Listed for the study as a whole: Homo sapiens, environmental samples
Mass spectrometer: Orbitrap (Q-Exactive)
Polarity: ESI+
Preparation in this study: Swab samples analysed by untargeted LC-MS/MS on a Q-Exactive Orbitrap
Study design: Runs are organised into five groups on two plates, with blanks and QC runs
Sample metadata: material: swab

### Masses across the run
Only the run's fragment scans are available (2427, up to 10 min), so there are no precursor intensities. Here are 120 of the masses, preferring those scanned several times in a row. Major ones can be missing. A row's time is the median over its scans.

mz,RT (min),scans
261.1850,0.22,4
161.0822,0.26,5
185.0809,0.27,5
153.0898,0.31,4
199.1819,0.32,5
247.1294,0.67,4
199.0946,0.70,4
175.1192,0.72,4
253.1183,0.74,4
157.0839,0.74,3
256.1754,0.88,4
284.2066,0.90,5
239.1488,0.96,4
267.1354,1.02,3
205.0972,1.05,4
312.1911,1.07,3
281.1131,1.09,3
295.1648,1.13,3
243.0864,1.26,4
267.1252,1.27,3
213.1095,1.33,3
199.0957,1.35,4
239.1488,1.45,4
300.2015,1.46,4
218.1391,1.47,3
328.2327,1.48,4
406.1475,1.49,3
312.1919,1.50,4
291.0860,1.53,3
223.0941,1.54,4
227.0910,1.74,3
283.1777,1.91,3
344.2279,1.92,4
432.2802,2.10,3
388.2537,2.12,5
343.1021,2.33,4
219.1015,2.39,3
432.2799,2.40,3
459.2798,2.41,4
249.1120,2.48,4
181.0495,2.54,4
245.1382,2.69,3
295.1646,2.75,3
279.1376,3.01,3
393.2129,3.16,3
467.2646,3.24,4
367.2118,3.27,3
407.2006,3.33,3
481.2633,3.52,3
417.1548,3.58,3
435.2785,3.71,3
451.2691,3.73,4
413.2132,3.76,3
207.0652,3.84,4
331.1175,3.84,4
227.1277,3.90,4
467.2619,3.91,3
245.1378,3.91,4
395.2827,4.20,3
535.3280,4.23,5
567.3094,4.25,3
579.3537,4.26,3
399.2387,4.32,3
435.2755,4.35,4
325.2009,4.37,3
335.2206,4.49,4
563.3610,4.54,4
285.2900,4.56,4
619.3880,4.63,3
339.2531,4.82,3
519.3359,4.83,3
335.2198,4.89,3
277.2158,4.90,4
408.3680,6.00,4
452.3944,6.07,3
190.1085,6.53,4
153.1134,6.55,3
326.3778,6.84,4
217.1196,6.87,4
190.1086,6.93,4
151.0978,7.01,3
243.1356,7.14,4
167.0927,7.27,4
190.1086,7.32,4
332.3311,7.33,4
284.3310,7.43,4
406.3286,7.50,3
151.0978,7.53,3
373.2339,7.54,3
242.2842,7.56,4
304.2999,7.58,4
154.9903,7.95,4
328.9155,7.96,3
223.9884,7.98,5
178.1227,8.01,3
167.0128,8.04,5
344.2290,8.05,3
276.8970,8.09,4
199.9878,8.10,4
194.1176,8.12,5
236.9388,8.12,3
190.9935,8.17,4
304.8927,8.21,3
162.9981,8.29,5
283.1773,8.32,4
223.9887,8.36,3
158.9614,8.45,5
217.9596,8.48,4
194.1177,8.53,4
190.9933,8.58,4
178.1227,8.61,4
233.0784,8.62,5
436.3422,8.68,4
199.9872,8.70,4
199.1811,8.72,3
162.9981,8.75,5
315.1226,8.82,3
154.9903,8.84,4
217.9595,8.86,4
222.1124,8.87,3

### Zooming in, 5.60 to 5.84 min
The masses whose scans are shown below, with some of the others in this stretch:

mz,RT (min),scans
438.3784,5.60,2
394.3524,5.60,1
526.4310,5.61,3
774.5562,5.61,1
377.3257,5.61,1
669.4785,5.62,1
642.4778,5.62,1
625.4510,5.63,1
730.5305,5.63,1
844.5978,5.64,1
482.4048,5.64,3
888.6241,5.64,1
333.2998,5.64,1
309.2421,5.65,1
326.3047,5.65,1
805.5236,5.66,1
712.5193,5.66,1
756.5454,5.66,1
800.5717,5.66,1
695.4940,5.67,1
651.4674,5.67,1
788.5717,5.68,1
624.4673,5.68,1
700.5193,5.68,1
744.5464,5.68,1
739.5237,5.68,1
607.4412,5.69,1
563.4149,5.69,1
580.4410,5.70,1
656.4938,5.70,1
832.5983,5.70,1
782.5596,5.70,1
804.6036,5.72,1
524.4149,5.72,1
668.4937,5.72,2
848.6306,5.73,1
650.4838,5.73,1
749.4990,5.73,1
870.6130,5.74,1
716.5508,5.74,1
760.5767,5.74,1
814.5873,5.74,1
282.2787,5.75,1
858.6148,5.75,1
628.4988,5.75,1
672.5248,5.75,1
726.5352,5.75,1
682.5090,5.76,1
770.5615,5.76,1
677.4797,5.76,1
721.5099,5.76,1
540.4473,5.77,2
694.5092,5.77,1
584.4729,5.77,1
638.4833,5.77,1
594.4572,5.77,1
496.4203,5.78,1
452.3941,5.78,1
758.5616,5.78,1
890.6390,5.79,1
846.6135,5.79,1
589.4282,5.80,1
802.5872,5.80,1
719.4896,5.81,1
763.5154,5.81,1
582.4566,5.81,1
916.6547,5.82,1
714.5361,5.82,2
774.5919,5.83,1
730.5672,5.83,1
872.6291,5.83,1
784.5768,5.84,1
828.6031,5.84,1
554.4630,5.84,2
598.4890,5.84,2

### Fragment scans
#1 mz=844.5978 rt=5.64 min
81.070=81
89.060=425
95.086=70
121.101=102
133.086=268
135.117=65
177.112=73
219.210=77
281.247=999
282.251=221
Best ion formula, uncertain: C42H86NO15+. Estimated probability 0.69.
Structure candidates for C42H82O15 [M+NH4]+, most likely first: CCCCCCC=CCCCCCCCC(=O)OCCOCCOCCOCCOCCOCCOCCOCCOCCOCCOCCOCCOCCO (in silico): 13%; something else: 87%
Assigned peaks: m/z 281.247 C18H33O2+; m/z 219.210 C16H27+; m/z 177.112 C8H17O4+; m/z 135.117 C10H15+; m/z 133.086 C6H13O3+; m/z 121.101 C9H13+; m/z 95.086 C7H11+; m/z 89.060 C4H9O2+; m/z 81.070 C6H9+

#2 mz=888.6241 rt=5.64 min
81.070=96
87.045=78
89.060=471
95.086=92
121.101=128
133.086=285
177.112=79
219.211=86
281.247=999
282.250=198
Small ions: 121.101 C9H13+, 95.086 C7H11+, 89.060 C4H9O2+, 87.045 C4H7O2+, 81.070 C6H9+. Possible markers: 89.060 (polyethylene glycol unit).

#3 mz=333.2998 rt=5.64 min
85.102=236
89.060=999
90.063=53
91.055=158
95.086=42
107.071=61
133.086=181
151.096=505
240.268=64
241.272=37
[M+H]+ of C19H40O4; a weak lead is 2-[2-(2-tridecoxyethoxy)ethoxy]ethanol, CCCCCCCCCCCCCOCCOCCOCCO or something close to it. Estimated probability 0.62.
Assigned peaks: m/z 151.096 C6H15O4+; m/z 107.071 C4H11O3+; m/z 95.086 C7H11+; m/z 91.055 C7H7+; m/z 85.102 C6H13+

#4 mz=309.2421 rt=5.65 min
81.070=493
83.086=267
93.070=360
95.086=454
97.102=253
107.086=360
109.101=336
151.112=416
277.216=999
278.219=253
Probably FA 18:3;O methyl ester, C19H32O3, as [M+H]+. Estimated probability 0.74.
Assigned peaks: m/z 277.216 C18H29O2+ (loss of CH4O); m/z 151.112 C10H15O+; m/z 109.101 C8H13+; m/z 107.086 C8H11+; m/z 97.102 C7H13+; m/z 95.086 C7H11+; m/z 93.070 C7H9+; m/z 83.086 C6H11+; m/z 81.070 C6H9+

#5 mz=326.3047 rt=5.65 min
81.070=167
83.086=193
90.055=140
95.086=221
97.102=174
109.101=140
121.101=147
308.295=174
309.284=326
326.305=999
The ion is C20H40NO2+. Estimated probability 1.00. Class: Organonitrogen compounds.
Assigned peaks: m/z 326.305 precursor; m/z 308.295 C20H38NO+ (loss of H2O); m/z 121.101 C9H13+; m/z 109.101 C8H13+; m/z 97.102 C7H13+; m/z 95.086 C7H11+; m/z 90.055 C3H8NO2+; m/z 83.086 C6H11+; m/z 81.070 C6H9+

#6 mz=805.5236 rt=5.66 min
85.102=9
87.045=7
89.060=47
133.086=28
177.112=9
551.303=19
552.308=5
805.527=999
C40H78NaO14+; most likely C40H78O14 as [M+Na]+. No structure assigned. Another ion of the same compound would help confirm this. Estimated probability 0.73.
Assigned peaks: m/z 805.527 precursor; m/z 551.303 C24H48NaO12+; m/z 177.112 C8H17O4+; m/z 133.086 C6H13O3+; m/z 89.060 C4H9O2+; m/z 87.045 C4H7O2+; m/z 85.102 C6H13+

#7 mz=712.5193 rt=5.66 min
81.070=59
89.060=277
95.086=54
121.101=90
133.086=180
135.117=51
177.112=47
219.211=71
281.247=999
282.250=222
C36H74NO12+; most likely C36H70O12 as [M+NH4]+. No structure assigned. Estimated probability 0.93.
Structure candidates for C36H70O12 [M+NH4]+, most likely first: CCCCCCC(O)CC=CCCCCCCCC(=O)OCCOCCOCCOCCOCCOCCOCCOCCOCCO (in silico): 7%; CCCCCCC=CCCCCCCCC(=O)OCCOCCOCCOCCOCCOCCOCCOCCOCCOCCO (in silico): 3%; something else: 90%
Assigned peaks: m/z 281.247 C18H33O2+; m/z 219.211 C16H27+; m/z 177.112 C8H17O4+; m/z 135.117 C10H15+; m/z 133.086 C6H13O3+; m/z 121.101 C9H13+; m/z 95.086 C7H11+; m/z 89.060 C4H9O2+; m/z 81.070 C6H9+

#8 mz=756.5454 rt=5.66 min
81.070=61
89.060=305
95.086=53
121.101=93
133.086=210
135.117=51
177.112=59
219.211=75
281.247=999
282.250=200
C38H78NO13+; most likely C38H74O13 as [M+NH4]+. No structure assigned. Estimated probability 0.93.
Structure candidates for C38H74O13 [M+NH4]+, most likely first: CCCCCCC=CCCCCCCCC(=O)OCCOCCOCCOCCOCCOCCOCCOCCOCCOCCOCCO (in silico): 10%; CCCCCCC(O)CC=CCCCCCCCC(=O)OCCOCCOCCOCCOCCOCCOCCOCCOCCOCCO (in silico): 3%; something else: 87%
Assigned peaks: m/z 281.247 C18H33O2+; m/z 219.211 C16H27+; m/z 177.112 C8H17O4+; m/z 135.117 C10H15+; m/z 133.086 C6H13O3+; m/z 121.101 C9H13+; m/z 95.086 C7H11+; m/z 89.060 C4H9O2+; m/z 81.070 C6H9+

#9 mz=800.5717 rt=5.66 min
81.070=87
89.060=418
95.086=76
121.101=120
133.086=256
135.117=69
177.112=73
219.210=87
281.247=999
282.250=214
Comes out with scan 6, and the two masses fit one molecule, C40H78O14, as [M+Na]+ there and [M+NH4]+ here. So this ion is probably C40H82NO14+.
Structure candidates for C40H78O14 [M+NH4]+, most likely first: CCCCCCC=CCCCCCCCC(=O)OCCOCCOCCOCCOCCOCCOCCOCCOCCOCCOCCOCCO (in silico): 13%; CCCCCCC(O)CC=CCCCCCCCC(=O)OCCOCCOCCOCCOCCOCCOCCOCCOCCOCCOCCO (in silico): 4%; something else: 83%
Assigned peaks: m/z 281.247 C18H33O2+; m/z 219.210 C16H27+; m/z 177.112 C8H17O4+; m/z 135.117 C10H15+; m/z 133.086 C6H13O3+; m/z 121.101 C9H13+; m/z 95.086 C7H11+; m/z 89.060 C4H9O2+; m/z 81.070 C6H9+

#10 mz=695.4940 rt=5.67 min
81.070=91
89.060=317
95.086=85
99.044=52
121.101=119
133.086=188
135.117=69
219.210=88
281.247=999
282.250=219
Appears at about the same time as scan 7, and the two masses fit one molecule, C36H70O12, as [M+NH4]+ there and [M+H]+ here. Going by this scan only: Formula candidates: C36H71O12+ 0.54; C37H67N4O8+ 0.19. If right, neutral C36H70O12, [M+H]+. Under C36H71O12+: assigned ions: 281.247 C18H33O2+, 219.210 C16H27+, 135.117 C10H15+, 133.086 C6H13O3+, 121.101 C9H13+, 99.044 C5H7O2+, 95.086 C7H11+, 89.060 C4H9O2+, 81.070 C6H9+.

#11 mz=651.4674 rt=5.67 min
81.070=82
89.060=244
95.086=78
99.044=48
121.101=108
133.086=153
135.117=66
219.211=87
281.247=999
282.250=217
Formula candidates: C34H67O11+ 0.50; C35H63N4O7+ 0.34. If right, neutral C34H66O11, [M+H]+. Under C34H67O11+: assigned ions: 281.247 C18H33O2+, 219.211 C16H27+, 135.117 C10H15+, 133.086 C6H13O3+, 121.101 C9H13+, 99.044 C5H7O2+, 95.086 C7H11+, 89.060 C4H9O2+, 81.070 C6H9+.

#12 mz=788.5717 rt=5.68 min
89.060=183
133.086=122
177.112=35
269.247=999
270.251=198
C39H82NO14+; most likely C39H78O14 as [M+NH4]+. No structure assigned. Estimated probability 0.96.
Structure candidates for C39H78O14 [M+NH4]+, most likely first: CCCCCCCCCCCCCCC(=O)OCCOCCOCCOCCOCCOCCOCCOCCOCCOCCOCCOCCO: 44%; CC(C)CCCCCCCCCCCC(=O)OCCOCCOCCOCCOCCOCCOCCOCCOCCOCCOCCOCCO (in silico): 3%; something else: 53%
Assigned peaks: m/z 269.247 C17H33O2+; m/z 133.086 C6H13O3+; m/z 89.060 C4H9O2+

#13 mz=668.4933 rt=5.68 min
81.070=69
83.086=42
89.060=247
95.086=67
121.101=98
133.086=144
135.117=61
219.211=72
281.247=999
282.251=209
C34H70NO11+; most likely C34H66O11 as [M+NH4]+. No structure assigned. Estimated probability 0.78.
Structure candidates for C34H66O11 [M+NH4]+, most likely first: CCCCCCC=CCCCCCCCC(=O)OCCOCCOCCOCCOCCOCCOCCOCCOCCO (in silico): 20%; something else: 80%
Assigned peaks: m/z 281.247 C18H33O2+; m/z 219.211 C16H27+; m/z 135.117 C10H15+; m/z 133.086 C6H13O3+; m/z 121.101 C9H13+; m/z 95.086 C7H11+; m/z 89.060 C4H9O2+; m/z 83.086 C6H11+; m/z 81.070 C6H9+

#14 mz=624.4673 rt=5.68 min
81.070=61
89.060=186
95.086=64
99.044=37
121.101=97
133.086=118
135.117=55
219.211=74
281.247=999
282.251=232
C32H66NO10+; most likely C32H62O10 as [M+NH4]+. No structure assigned. Estimated probability 0.81.
Structure candidates for C32H62O10 [M+NH4]+, most likely first: CCCCCCC=CCCCCCCCC(=O)OCCOCCOCCOCCOCCOCCOCCOCCO (in silico): 20%; something else: 80%
Assigned peaks: m/z 281.247 C18H33O2+; m/z 219.211 C16H27+; m/z 135.117 C10H15+; m/z 133.086 C6H13O3+; m/z 121.101 C9H13+; m/z 95.086 C7H11+; m/z 89.060 C4H9O2+; m/z 81.070 C6H9+

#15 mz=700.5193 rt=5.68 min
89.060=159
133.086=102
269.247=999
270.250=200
C35H74NO12+; most likely C35H70O12 as [M+NH4]+. No structure assigned. Estimated probability 0.92. Class: Fatty Acyls.
Structure candidates for C35H70O12 [M+NH4]+, most likely first: CCCCCCCCCCCCCCC(=O)OCCOCCOCCOCCOCCOCCOCCOCCOCCOCCO (in silico): 16%; CC(C)CCCCCCCCCCCC(=O)OCCOCCOCCOCCOCCOCCOCCOCCOCCOCCO (in silico): 3%; something else: 81%
Assigned peaks: m/z 269.247 C17H33O2+; m/z 133.086 C6H13O3+; m/z 89.060 C4H9O2+

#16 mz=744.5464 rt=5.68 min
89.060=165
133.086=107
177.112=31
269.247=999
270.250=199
C37H78NO13+; most likely C37H74O13 as [M+NH4]+. No structure assigned. Estimated probability 0.89.
Structure candidates for C37H74O13 [M+NH4]+, most likely first: CCCCCCCCCCCCCCC(=O)OCCOCCOCCOCCOCCOCCOCCOCCOCCOCCOCCO (in silico): 19%; something else: 81%
Assigned peaks: m/z 269.247 C17H33O2+; m/z 133.086 C6H13O3+; m/z 89.060 C4H9O2+

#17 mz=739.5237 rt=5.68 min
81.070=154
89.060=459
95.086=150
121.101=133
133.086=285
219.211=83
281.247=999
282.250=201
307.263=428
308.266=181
Comes out with scan 8, and the two masses fit one molecule, C38H74O13, as [M+NH4]+ there and [M+H]+ here. Without that clue: Small ions: 121.101 C9H13+, 95.086 C7H11+, 89.060 C4H9O2+, 81.070 C6H9+. Possible markers: 89.060 (polyethylene glycol unit).

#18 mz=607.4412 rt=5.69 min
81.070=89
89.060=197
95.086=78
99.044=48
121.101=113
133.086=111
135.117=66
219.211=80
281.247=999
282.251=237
Comes out with scan 14, and together they fit one molecule, C32H62O10, as [M+NH4]+ there and [M+H]+ here. That would make the ion C32H63O10+.
Assigned peaks: m/z 281.247 C18H33O2+; m/z 219.211 C16H27+; m/z 135.117 C10H15+; m/z 133.086 C6H13O3+; m/z 121.101 C9H13+; m/z 99.044 C5H7O2+; m/z 95.086 C7H11+; m/z 89.060 C4H9O2+; m/z 81.070 C6H9+

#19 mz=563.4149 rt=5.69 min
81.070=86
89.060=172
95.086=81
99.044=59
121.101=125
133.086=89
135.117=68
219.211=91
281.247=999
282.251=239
The ion is C30H59O9+. This scan alone may not settle the call. Estimated probability 0.94.
Assigned peaks: m/z 281.247 C18H33O2+; m/z 219.211 C16H27+; m/z 135.117 C10H15+; m/z 133.086 C6H13O3+; m/z 121.101 C9H13+; m/z 99.044 C5H7O2+; m/z 95.086 C7H11+; m/z 89.060 C4H9O2+; m/z 81.070 C6H9+

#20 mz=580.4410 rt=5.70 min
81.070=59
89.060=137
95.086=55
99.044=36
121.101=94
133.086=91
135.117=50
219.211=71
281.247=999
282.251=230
C30H62NO9+; most likely C30H58O9 as [M+NH4]+. No structure assigned. Estimated probability 0.88.
Structure candidates for C30H58O9 [M+NH4]+, most likely first: CCCCCCC=CCCCCCCCC(=O)OCCOCCOCCOCCOCCOCCOCCO (in silico): 20%; something else: 80%
Assigned peaks: m/z 281.247 C18H33O2+; m/z 219.211 C16H27+; m/z 135.117 C10H15+; m/z 133.086 C6H13O3+; m/z 121.101 C9H13+; m/z 95.086 C7H11+; m/z 89.060 C4H9O2+; m/z 81.070 C6H9+

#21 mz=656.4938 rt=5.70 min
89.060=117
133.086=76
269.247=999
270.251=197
C33H70NO11+; most likely C33H66O11 as [M+NH4]+. No structure assigned. Estimated probability 0.91.
Structure candidates for C33H66O11 [M+NH4]+, most likely first: CCCCCCCCCCCCCCC(=O)OCCOCCOCCOCCOCCOCCOCCOCCOCCO (in silico): 16%; CC(C)CCCCCCCCCCCC(=O)OCCOCCOCCOCCOCCOCCOCCOCCOCCO (in silico): 3%; something else: 81%
Assigned peaks: m/z 269.247 C17H33O2+; m/z 133.086 C6H13O3+; m/z 89.060 C4H9O2+

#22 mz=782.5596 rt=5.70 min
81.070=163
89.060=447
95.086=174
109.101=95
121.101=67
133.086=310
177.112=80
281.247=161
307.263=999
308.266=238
Best ion formula, uncertain: C38H81NNaO13+. Another ion of the same compound would help confirm this. Estimated probability 0.88.
Assigned peaks: m/z 307.263 C20H35O2+; m/z 281.247 C18H33O2+; m/z 177.112 C8H17O4+; m/z 133.086 C6H13O3+; m/z 121.101 C9H13+; m/z 109.101 C8H13+; m/z 95.086 C7H11+; m/z 89.060 C4H9O2+; m/z 81.070 C6H9+

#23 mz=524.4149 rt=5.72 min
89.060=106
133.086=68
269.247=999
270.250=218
C27H58NO8+; most likely C27H54O8 as [M+NH4]+. No structure assigned. This scan alone may not settle the call. Estimated probability 0.83.
Structure candidates for C27H54O8 [M+NH4]+, most likely first: CCCCCCCCCCCCCCCCCC(=O)OCC(O)COCC(O)COCC(O)CO: 16%; CC(C)CCCCCCCCCCCCCCC(=O)OCC(O)COCC(O)COCC(O)CO: 15%; 1,3-bis(2,3-dihydroxypropoxy)propan-2-yl octadecanoate, CCCCCCCCCCCCCCCCCC(=O)OC(COCC(O)CO)COCC(O)CO: 3%; something else: 66%
Assigned peaks: m/z 269.247 C17H33O2+

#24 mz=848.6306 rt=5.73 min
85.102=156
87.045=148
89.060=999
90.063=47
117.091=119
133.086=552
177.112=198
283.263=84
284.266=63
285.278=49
C42H90NO15+; most likely C42H86O15 as [M+NH4]+. No structure assigned. Estimated probability 0.78. Class: Organooxygen compounds.
Structure candidates for C42H86O15 [M+NH4]+, most likely first: CCCCCCCCCCCCCCOCCOCCOCCOCCOCCOCCOCCOCCOCCOCCOCCOCCOCCOCCO: 47%; something else: 53%
Assigned peaks: m/z 285.278 C18H37O2+; m/z 283.263 C18H35O2+; m/z 177.112 C8H17O4+; m/z 133.086 C6H13O3+; m/z 117.091 C6H13O2+; m/z 89.060 C4H9O2+; m/z 87.045 C4H7O2+; m/z 85.102 C6H13+

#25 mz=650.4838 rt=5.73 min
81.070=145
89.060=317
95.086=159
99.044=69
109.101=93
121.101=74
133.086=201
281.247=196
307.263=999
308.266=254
C34H68NO10+; most likely C34H64O10 as [M+NH4]+. No structure assigned. Estimated probability 0.90.
Structure candidates for C34H64O10 [M+NH4]+, most likely first: CCCCCC=CCC=CCCCCCCCC(=O)OCCOCCOCCOCCOCCOCCOCCOCCO (in silico): 19%; something else: 81%
Assigned peaks: m/z 307.263 C20H35O2+; m/z 281.247 C18H33O2+; m/z 121.101 C9H13+; m/z 109.101 C8H13+; m/z 99.044 C5H7O2+; m/z 95.086 C7H11+; m/z 81.070 C6H9+

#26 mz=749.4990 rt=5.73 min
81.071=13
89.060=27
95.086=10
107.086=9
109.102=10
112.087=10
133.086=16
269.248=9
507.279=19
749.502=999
Comes out with scan 16, and the two masses fit one molecule, C37H74O13, as [M+NH4]+ there and [M+Na]+ here. Without that clue: Small ions: 109.102 C8H13+, 107.086 C8H11+, 95.086 C7H11+, 89.060 C4H9O2+, 81.071 C6H9+. Possible markers: 89.060 (polyethylene glycol unit).

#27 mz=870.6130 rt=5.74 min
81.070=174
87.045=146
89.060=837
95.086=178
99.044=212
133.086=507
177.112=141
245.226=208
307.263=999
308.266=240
Best ion formula, uncertain: C42H89NNaO15+. Another ion of the same compound would help confirm this. Estimated probability 0.78.
Assigned peaks: m/z 245.226 C18H29+; m/z 177.112 C8H17O4+; m/z 133.086 C6H13O3+; m/z 99.044 C5H7O2+; m/z 95.086 C7H11+; m/z 89.060 C4H9O2+; m/z 87.045 C4H7O2+; m/z 81.070 C6H9+

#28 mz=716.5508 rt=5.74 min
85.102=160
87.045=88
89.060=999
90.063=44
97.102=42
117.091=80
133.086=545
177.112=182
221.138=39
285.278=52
[M+NH4]+ of C36H74O12; a weak lead is CCCCCCCCCCCCCCOCCOCCOCCOCCOCCOCCOCCOCCOCCOCCOCCO or something close to it. Estimated probability 0.69.
Assigned peaks: m/z 285.278 C18H37O2+; m/z 177.112 C8H17O4+; m/z 133.086 C6H13O3+; m/z 117.091 C6H13O2+; m/z 97.102 C7H13+; m/z 89.060 C4H9O2+; m/z 87.045 C4H7O2+; m/z 85.102 C6H13+

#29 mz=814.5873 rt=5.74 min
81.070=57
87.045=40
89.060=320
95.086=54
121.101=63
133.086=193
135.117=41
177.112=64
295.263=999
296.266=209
C41H84NO14+; most likely C41H80O14 as [M+NH4]+. No structure assigned. This scan alone may not settle the call. Estimated probability 0.77.
Structure candidates for C41H80O14 [M+NH4]+, most likely first: CCCCCCCCCCCC(=O)OCCOCCOCCOCCOCCOCCOCCOCCOCCOCCOCCOC(=O)CCCCCC: 23%; CCCCCCCCCCC(=O)OCCOCCOCCOCCOCCOCCOCCOCCOCCOCCOCCOC(=O)CCCCCCC (in silico): 4%; something else: 73%
Assigned peaks: m/z 295.263 C19H35O2+; m/z 177.112 C8H17O4+; m/z 135.117 C10H15+; m/z 133.086 C6H13O3+; m/z 121.101 C9H13+; m/z 95.086 C7H11+; m/z 89.060 C4H9O2+; m/z 87.045 C4H7O2+; m/z 81.070 C6H9+

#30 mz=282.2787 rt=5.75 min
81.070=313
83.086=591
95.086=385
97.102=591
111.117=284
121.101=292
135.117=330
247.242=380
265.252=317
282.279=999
Tentatively the lipid FA 18:1 amide (C18H35NO, [M+H]+). Estimated probability 0.64.
Assigned peaks: m/z 282.279 precursor; m/z 265.252 C18H33O+ (loss of NH3); m/z 247.242 C18H31+ (loss of H2O + NH3); m/z 135.117 C10H15+; m/z 121.101 C9H13+; m/z 111.117 C8H15+; m/z 97.102 C7H13+; m/z 95.086 C7H11+; m/z 83.086 C6H11+; m/z 81.070 C6H9+

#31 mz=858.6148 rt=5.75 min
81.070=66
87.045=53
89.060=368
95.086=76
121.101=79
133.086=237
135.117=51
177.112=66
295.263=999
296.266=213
Best ion formula, uncertain: C43H88NO15+. This scan alone may not settle the call. Estimated probability 0.69.
Structure candidates for C43H84O15 [M+NH4]+, most likely first: CCCCCCCCCCCC(=O)OCCOCCOCCOCCOCCOCCOCCOCCOCCOCCOCCOCCOC(=O)CCCCCC: 20%; something else: 80%
Assigned peaks: m/z 295.263 C19H35O2+; m/z 177.112 C8H17O4+; m/z 135.117 C10H15+; m/z 133.086 C6H13O3+; m/z 121.101 C9H13+; m/z 95.086 C7H11+; m/z 89.060 C4H9O2+; m/z 87.045 C4H7O2+; m/z 81.070 C6H9+

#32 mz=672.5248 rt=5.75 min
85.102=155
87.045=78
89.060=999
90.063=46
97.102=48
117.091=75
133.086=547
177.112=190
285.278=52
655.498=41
C34H74NO11+; most likely C34H70O11 as [M+NH4]+. No structure assigned. Estimated probability 0.89. Class: Organooxygen compounds.
Structure candidates for C34H70O11 [M+NH4]+, most likely first: CCCCCCCCCCCCCCOCCOCCOCCOCCOCCOCCOCCOCCOCCOCCO: 28%; CCCCCCCCCCCCC(C)OCCOCCOCCOCCOCCOCCOCCOCCOCCOCCO (in silico): 5%; something else: 67%
Assigned peaks: m/z 655.498 C34H71O11+ (loss of NH3); m/z 285.278 C18H37O2+; m/z 177.112 C8H17O4+; m/z 133.086 C6H13O3+; m/z 117.091 C6H13O2+; m/z 97.102 C7H13+; m/z 89.060 C4H9O2+; m/z 87.045 C4H7O2+; m/z 85.102 C6H13+

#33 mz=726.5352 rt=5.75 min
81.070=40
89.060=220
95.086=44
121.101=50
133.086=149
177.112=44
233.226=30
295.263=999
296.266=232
Best ion formula, uncertain: C37H76NO12+. This scan alone may not settle the call. Estimated probability 0.62.
Assigned peaks: m/z 295.263 C19H35O2+; m/z 177.112 C8H17O4+; m/z 133.086 C6H13O3+; m/z 121.101 C9H13+; m/z 95.086 C7H11+; m/z 89.060 C4H9O2+

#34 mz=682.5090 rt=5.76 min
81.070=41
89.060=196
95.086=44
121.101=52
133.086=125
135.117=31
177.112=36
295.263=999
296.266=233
Best ion formula, uncertain: C35H72NO11+. Another ion of the same compound would help confirm this. Estimated probability 0.55.
Assigned peaks: m/z 295.263 C19H35O2+; m/z 133.086 C6H13O3+; m/z 121.101 C9H13+; m/z 95.086 C7H11+; m/z 89.060 C4H9O2+; m/z 81.070 C6H9+

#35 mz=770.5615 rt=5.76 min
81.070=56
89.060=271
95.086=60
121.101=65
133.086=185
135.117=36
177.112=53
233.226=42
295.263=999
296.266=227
Best ion formula, uncertain: C39H80NO13+. This scan alone may not settle the call. Estimated probability 0.73.
Assigned peaks: m/z 295.263 C19H35O2+; m/z 233.226 C17H29+; m/z 177.112 C8H17O4+; m/z 133.086 C6H13O3+; m/z 121.101 C9H13+; m/z 95.086 C7H11+; m/z 89.060 C4H9O2+; m/z 81.070 C6H9+

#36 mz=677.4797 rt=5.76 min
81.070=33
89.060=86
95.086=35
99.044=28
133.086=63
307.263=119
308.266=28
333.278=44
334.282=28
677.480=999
Elutes with scan 32, and together they fit one molecule, C34H70O11, as [M+NH4]+ there and [M+Na]+ here. That would make the ion C34H70NaO11+.
Assigned peaks: m/z 677.480 precursor; m/z 133.086 C6H13O3+; m/z 99.044 C5H7O2+; m/z 95.086 C7H11+; m/z 89.060 C4H9O2+; m/z 81.070 C6H9+

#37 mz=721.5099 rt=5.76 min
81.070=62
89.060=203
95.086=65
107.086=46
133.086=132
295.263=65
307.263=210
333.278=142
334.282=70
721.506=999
Appears at about the same time as scan 28, and the two masses fit one molecule, C36H74O12, as [M+NH4]+ there and [M+Na]+ here. [M+Na]+ of C36H74O12; a weak lead is CCCCCCCCCCCCCCOCCOCCOCCOCCOCCOCCOCCOCCOCCOCCOCCO or something close to it. Another ion of the same compound would help confirm this. Estimated probability 0.52.
Assigned peaks: m/z 721.506 precursor; m/z 295.263 C19H35O2+; m/z 133.086 C6H13O3+; m/z 107.086 C8H11+; m/z 95.086 C7H11+; m/z 89.060 C4H9O2+; m/z 81.070 C6H9+

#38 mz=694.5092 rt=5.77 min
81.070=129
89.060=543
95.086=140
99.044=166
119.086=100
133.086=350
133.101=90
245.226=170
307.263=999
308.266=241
C36H72NO11+; most likely C36H68O11 as [M+NH4]+. No structure assigned. Estimated probability 0.89. Class: Fatty Acyls.
Structure candidates for C36H68O11 [M+NH4]+, most likely first: CCCCCC=CCC=CCCCCCCCC(=O)OCCOCCOCCOCCOCCOCCOCCOCCOCCO (in silico): 22%; something else: 78%
Assigned peaks: m/z 307.263 C20H35O2+; m/z 245.226 C18H29+; m/z 133.101 C10H13+; m/z 133.086 C6H13O3+; m/z 119.086 C9H11+; m/z 99.044 C5H7O2+; m/z 95.086 C7H11+; m/z 89.060 C4H9O2+; m/z 81.070 C6H9+

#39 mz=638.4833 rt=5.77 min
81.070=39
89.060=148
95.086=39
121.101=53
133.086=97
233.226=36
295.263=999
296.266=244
C33H68NO10+; most likely C33H64O10 as [M+NH4]+. No structure assigned. Estimated probability 0.99.
Structure candidates for C33H64O10 [M+NH4]+, most likely first: CCCCCCCC=CCCCCCCCC(=O)OCCOCCOCCOCCOCCOCCOCCOCCO (in silico): 19%; something else: 81%
Assigned peaks: m/z 295.263 C19H35O2+; m/z 133.086 C6H13O3+; m/z 121.101 C9H13+; m/z 89.060 C4H9O2+

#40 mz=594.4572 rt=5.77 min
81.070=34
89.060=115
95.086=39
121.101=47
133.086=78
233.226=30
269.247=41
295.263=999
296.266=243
C31H64NO9+; most likely C31H60O9 as [M+NH4]+. No structure assigned. This scan alone may not settle the call. Estimated probability 0.80.
Assigned peaks: m/z 295.263 C19H35O2+; m/z 269.247 C17H33O2+; m/z 121.101 C9H13+

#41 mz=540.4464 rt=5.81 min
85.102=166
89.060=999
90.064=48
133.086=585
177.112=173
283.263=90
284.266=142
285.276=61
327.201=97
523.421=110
[M+NH4]+ of C28H58O8; a weak lead is CCCCCCCCCCCCCCOCCOCCOCCOCCOCCOCCOCCO or something close to it. Estimated probability 0.53. Class: Organooxygen compounds.
Assigned peaks: m/z 523.421 C28H59O8+ (loss of NH3); m/z 327.201 C14H31O8+; m/z 283.263 C18H35O2+; m/z 85.102 C6H13+

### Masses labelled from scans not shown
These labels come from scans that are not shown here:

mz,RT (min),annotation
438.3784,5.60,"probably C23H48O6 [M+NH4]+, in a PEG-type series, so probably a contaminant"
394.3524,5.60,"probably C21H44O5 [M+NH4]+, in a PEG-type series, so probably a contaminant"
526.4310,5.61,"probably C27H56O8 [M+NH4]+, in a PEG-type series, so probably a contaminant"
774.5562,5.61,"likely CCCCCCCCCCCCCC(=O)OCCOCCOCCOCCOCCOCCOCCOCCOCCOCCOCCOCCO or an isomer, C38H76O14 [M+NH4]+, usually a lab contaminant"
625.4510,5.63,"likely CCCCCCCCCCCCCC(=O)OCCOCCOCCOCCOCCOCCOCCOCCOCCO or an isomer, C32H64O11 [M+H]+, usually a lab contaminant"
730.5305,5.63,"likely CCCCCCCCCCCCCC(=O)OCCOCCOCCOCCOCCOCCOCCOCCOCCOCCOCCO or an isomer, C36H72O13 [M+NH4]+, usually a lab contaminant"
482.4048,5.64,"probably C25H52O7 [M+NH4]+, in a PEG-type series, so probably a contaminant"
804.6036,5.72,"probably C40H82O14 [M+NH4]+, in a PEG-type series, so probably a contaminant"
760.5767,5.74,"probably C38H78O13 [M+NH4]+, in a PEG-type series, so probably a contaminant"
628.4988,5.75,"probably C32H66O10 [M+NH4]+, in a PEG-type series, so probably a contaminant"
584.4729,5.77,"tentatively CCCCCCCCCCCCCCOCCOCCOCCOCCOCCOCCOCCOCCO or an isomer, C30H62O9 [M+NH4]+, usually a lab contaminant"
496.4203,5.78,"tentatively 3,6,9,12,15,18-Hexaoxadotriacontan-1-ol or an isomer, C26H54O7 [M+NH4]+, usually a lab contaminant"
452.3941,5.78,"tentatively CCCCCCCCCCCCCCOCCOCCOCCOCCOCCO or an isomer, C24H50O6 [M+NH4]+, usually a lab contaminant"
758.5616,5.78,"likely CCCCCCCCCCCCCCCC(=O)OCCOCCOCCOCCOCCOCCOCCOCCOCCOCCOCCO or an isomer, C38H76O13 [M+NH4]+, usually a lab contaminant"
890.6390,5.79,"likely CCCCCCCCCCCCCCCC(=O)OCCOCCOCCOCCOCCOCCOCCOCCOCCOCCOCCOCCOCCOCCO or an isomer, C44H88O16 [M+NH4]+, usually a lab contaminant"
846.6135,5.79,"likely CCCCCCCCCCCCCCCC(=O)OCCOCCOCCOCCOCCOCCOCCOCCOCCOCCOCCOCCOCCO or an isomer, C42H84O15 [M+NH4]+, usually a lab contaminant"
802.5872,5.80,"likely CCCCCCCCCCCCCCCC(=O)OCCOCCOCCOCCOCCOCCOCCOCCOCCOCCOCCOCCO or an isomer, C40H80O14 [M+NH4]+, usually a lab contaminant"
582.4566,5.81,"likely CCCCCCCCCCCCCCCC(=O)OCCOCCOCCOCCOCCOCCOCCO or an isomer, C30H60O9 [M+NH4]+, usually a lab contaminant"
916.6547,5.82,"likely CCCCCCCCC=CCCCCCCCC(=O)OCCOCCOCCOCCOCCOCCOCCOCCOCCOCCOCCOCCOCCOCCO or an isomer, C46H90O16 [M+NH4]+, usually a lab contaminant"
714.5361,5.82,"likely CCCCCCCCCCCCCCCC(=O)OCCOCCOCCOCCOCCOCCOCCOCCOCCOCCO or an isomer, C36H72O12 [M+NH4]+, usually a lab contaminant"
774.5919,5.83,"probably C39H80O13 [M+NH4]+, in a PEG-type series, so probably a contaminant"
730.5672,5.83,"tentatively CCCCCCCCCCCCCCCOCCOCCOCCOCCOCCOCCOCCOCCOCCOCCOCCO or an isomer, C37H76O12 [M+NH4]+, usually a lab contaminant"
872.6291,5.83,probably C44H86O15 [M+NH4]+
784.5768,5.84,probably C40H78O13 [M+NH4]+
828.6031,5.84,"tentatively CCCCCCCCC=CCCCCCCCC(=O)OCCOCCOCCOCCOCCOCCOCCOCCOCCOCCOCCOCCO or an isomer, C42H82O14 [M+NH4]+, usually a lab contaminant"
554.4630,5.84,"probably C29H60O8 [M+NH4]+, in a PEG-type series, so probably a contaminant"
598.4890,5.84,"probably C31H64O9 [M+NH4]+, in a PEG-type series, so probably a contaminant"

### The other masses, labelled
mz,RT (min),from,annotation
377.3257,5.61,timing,"probably [M+H]+ of the molecule that gives 394.3524 (C21H44O5), in a PEG-type series, so probably a contaminant"
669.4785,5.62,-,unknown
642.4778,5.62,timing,"probably [M+NH4]+ of the molecule that gives 625.4510 (C32H64O11), usually a lab contaminant"
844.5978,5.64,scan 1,"tentatively C42H86NO15+, in a PEG-type series, so probably a contaminant"
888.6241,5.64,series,"likely a PEG-type polymer or detergent, one of a series 44.026 Da apart in neutral mass"
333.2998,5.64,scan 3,"tentatively 2-[2-(2-tridecoxyethoxy)ethoxy]ethanol or an isomer, C19H40O4 [M+H]+, usually a lab contaminant"
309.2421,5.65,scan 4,"likely FA 18:3;O methyl ester, C19H32O3 [M+H]+"
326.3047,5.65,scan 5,C20H40NO2+
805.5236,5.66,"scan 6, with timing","probably [M+Na]+ of the molecule that gives 800.5717 (C40H78O14), in a PEG-type series, so probably a contaminant"
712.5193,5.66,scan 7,"probably C36H70O12 [M+NH4]+, in a PEG-type series, so probably a contaminant"
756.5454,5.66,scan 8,"probably C38H74O13 [M+NH4]+, in a PEG-type series, so probably a contaminant"
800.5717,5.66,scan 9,"probably C40H78O14 [M+NH4]+, in a PEG-type series, so probably a contaminant"
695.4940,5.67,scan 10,unknown
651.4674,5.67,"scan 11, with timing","probably [M+H]+ of the molecule that gives 668.4937 (C34H66O11), in a PEG-type series, so probably a contaminant"
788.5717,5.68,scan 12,probably C39H78O14 [M+NH4]+
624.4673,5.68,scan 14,"probably C32H62O10 [M+NH4]+, in a PEG-type series, so probably a contaminant"
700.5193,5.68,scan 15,probably C35H70O12 [M+NH4]+
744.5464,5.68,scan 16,probably C37H74O13 [M+NH4]+
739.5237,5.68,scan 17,unknown
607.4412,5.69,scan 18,tentatively C32H63O10+
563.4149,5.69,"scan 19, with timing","probably [M+H]+ of the molecule that gives 580.4410 (C30H58O9), in a PEG-type series, so probably a contaminant"
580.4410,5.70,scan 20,"probably C30H58O9 [M+NH4]+, in a PEG-type series, so probably a contaminant"
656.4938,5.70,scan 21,probably C33H66O11 [M+NH4]+
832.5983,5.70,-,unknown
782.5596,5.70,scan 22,tentatively C38H81NNaO13+
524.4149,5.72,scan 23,probably C27H54O8 [M+NH4]+
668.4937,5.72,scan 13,"probably C34H66O11 [M+NH4]+, in a PEG-type series, so probably a contaminant"
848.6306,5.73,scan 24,"probably C42H86O15 [M+NH4]+, in a PEG-type series, so probably a contaminant"
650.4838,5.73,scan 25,probably C34H64O10 [M+NH4]+
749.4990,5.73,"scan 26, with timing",probably [M+Na]+ of the molecule that gives 744.5464 (C37H74O13)
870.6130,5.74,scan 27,tentatively C42H89NNaO15+
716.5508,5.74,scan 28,"tentatively CCCCCCCCCCCCCCOCCOCCOCCOCCOCCOCCOCCOCCOCCOCCOCCO or an isomer, C36H74O12 [M+NH4]+, usually a lab contaminant"
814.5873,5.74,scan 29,probably C41H80O14 [M+NH4]+
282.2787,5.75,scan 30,"tentatively FA 18:1 amide, C18H35NO [M+H]+, usually a lab contaminant"
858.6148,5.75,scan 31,tentatively C43H88NO15+
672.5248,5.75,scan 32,"probably C34H70O11 [M+NH4]+, in a PEG-type series, so probably a contaminant"
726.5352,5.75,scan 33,tentatively C37H76NO12+
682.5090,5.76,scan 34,tentatively C35H72NO11+
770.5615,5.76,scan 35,tentatively C39H80NO13+
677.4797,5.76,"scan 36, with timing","probably [M+Na]+ of the molecule that gives 672.5248 (C34H70O11), in a PEG-type series, so probably a contaminant"
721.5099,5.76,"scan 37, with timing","probably [M+Na]+ of the molecule that gives 716.5508 (C36H74O12), usually a lab contaminant"
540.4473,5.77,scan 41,"tentatively CCCCCCCCCCCCCCOCCOCCOCCOCCOCCOCCOCCO or an isomer, C28H58O8 [M+NH4]+, usually a lab contaminant"
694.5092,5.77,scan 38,probably C36H68O11 [M+NH4]+
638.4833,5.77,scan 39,probably C33H64O10 [M+NH4]+
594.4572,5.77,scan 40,probably C31H60O9 [M+NH4]+
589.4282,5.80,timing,"probably [M+Na]+ of the molecule that gives 584.4729 (tentatively CCCCCCCCCCCCCCOCCOCCOCCOCCOCCOCCOCCOCCO or an isomer), usually a lab contaminant"
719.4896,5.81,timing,"probably [M+Na]+ of the molecule that gives 714.5361 (C36H72O12), usually a lab contaminant"
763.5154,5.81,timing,"probably [M+Na]+ of the molecule that gives 758.5616 (C38H76O13), usually a lab contaminant"

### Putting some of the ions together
- At 5.60 min, 2 masses probably come from one molecule, C21H44O5, in a PEG-type series, so probably a contaminant: 394.3524 [M+NH4]+ and 377.3257 [M+H]+.
- At 5.63 min, 2 masses probably come from one molecule, likely CCCCCCCCCCCCCC(=O)OCCOCCOCCOCCOCCOCCOCCOCCOCCO or an isomer (C32H64O11), usually a lab contaminant: 625.4510 [M+H]+ and 642.4778 [M+NH4]+.
- At 5.66 min, 2 masses probably come from one molecule, C40H78O14, in a PEG-type series, so probably a contaminant: 800.5717 [M+NH4]+ and 805.5236 [M+Na]+.
- At 5.68 min, 2 masses probably come from one molecule, C37H74O13: 744.5464 [M+NH4]+ and 749.4990 [M+Na]+.
- At 5.70 min, 2 masses probably come from one molecule, C30H58O9, in a PEG-type series, so probably a contaminant: 580.4410 [M+NH4]+ and 563.4149 [M+H]+.
- At 5.72 min, 2 masses probably come from one molecule, C34H66O11, in a PEG-type series, so probably a contaminant: 668.4937 [M+NH4]+ and 651.4674 [M+H]+.
- At 5.74 min, 2 masses probably come from one molecule, tentatively CCCCCCCCCCCCCCOCCOCCOCCOCCOCCOCCOCCOCCOCCOCCOCCO or an isomer (C36H74O12), usually a lab contaminant: 716.5508 [M+NH4]+ and 721.5099 [M+Na]+.
- At 5.75 min, 2 masses probably come from one molecule, C34H70O11, in a PEG-type series, so probably a contaminant: 672.5248 [M+NH4]+ and 677.4797 [M+Na]+.
- At 5.77 min, 2 masses probably come from one molecule, tentatively CCCCCCCCCCCCCCOCCOCCOCCOCCOCCOCCOCCOCCO or an isomer (C30H62O9), usually a lab contaminant: 584.4729 [M+NH4]+ and 589.4282 [M+Na]+.
- At 5.78 min, 2 masses probably come from one molecule, likely CCCCCCCCCCCCCCCC(=O)OCCOCCOCCOCCOCCOCCOCCOCCOCCOCCOCCO or an isomer (C38H76O13), usually a lab contaminant: 758.5616 [M+NH4]+ and 763.5154 [M+Na]+.
- At 5.82 min, 2 masses probably come from one molecule, likely CCCCCCCCCCCCCCCC(=O)OCCOCCOCCOCCOCCOCCOCCOCCOCCOCCO or an isomer (C36H72O12), usually a lab contaminant: 714.5361 [M+NH4]+ and 719.4896 [M+Na]+.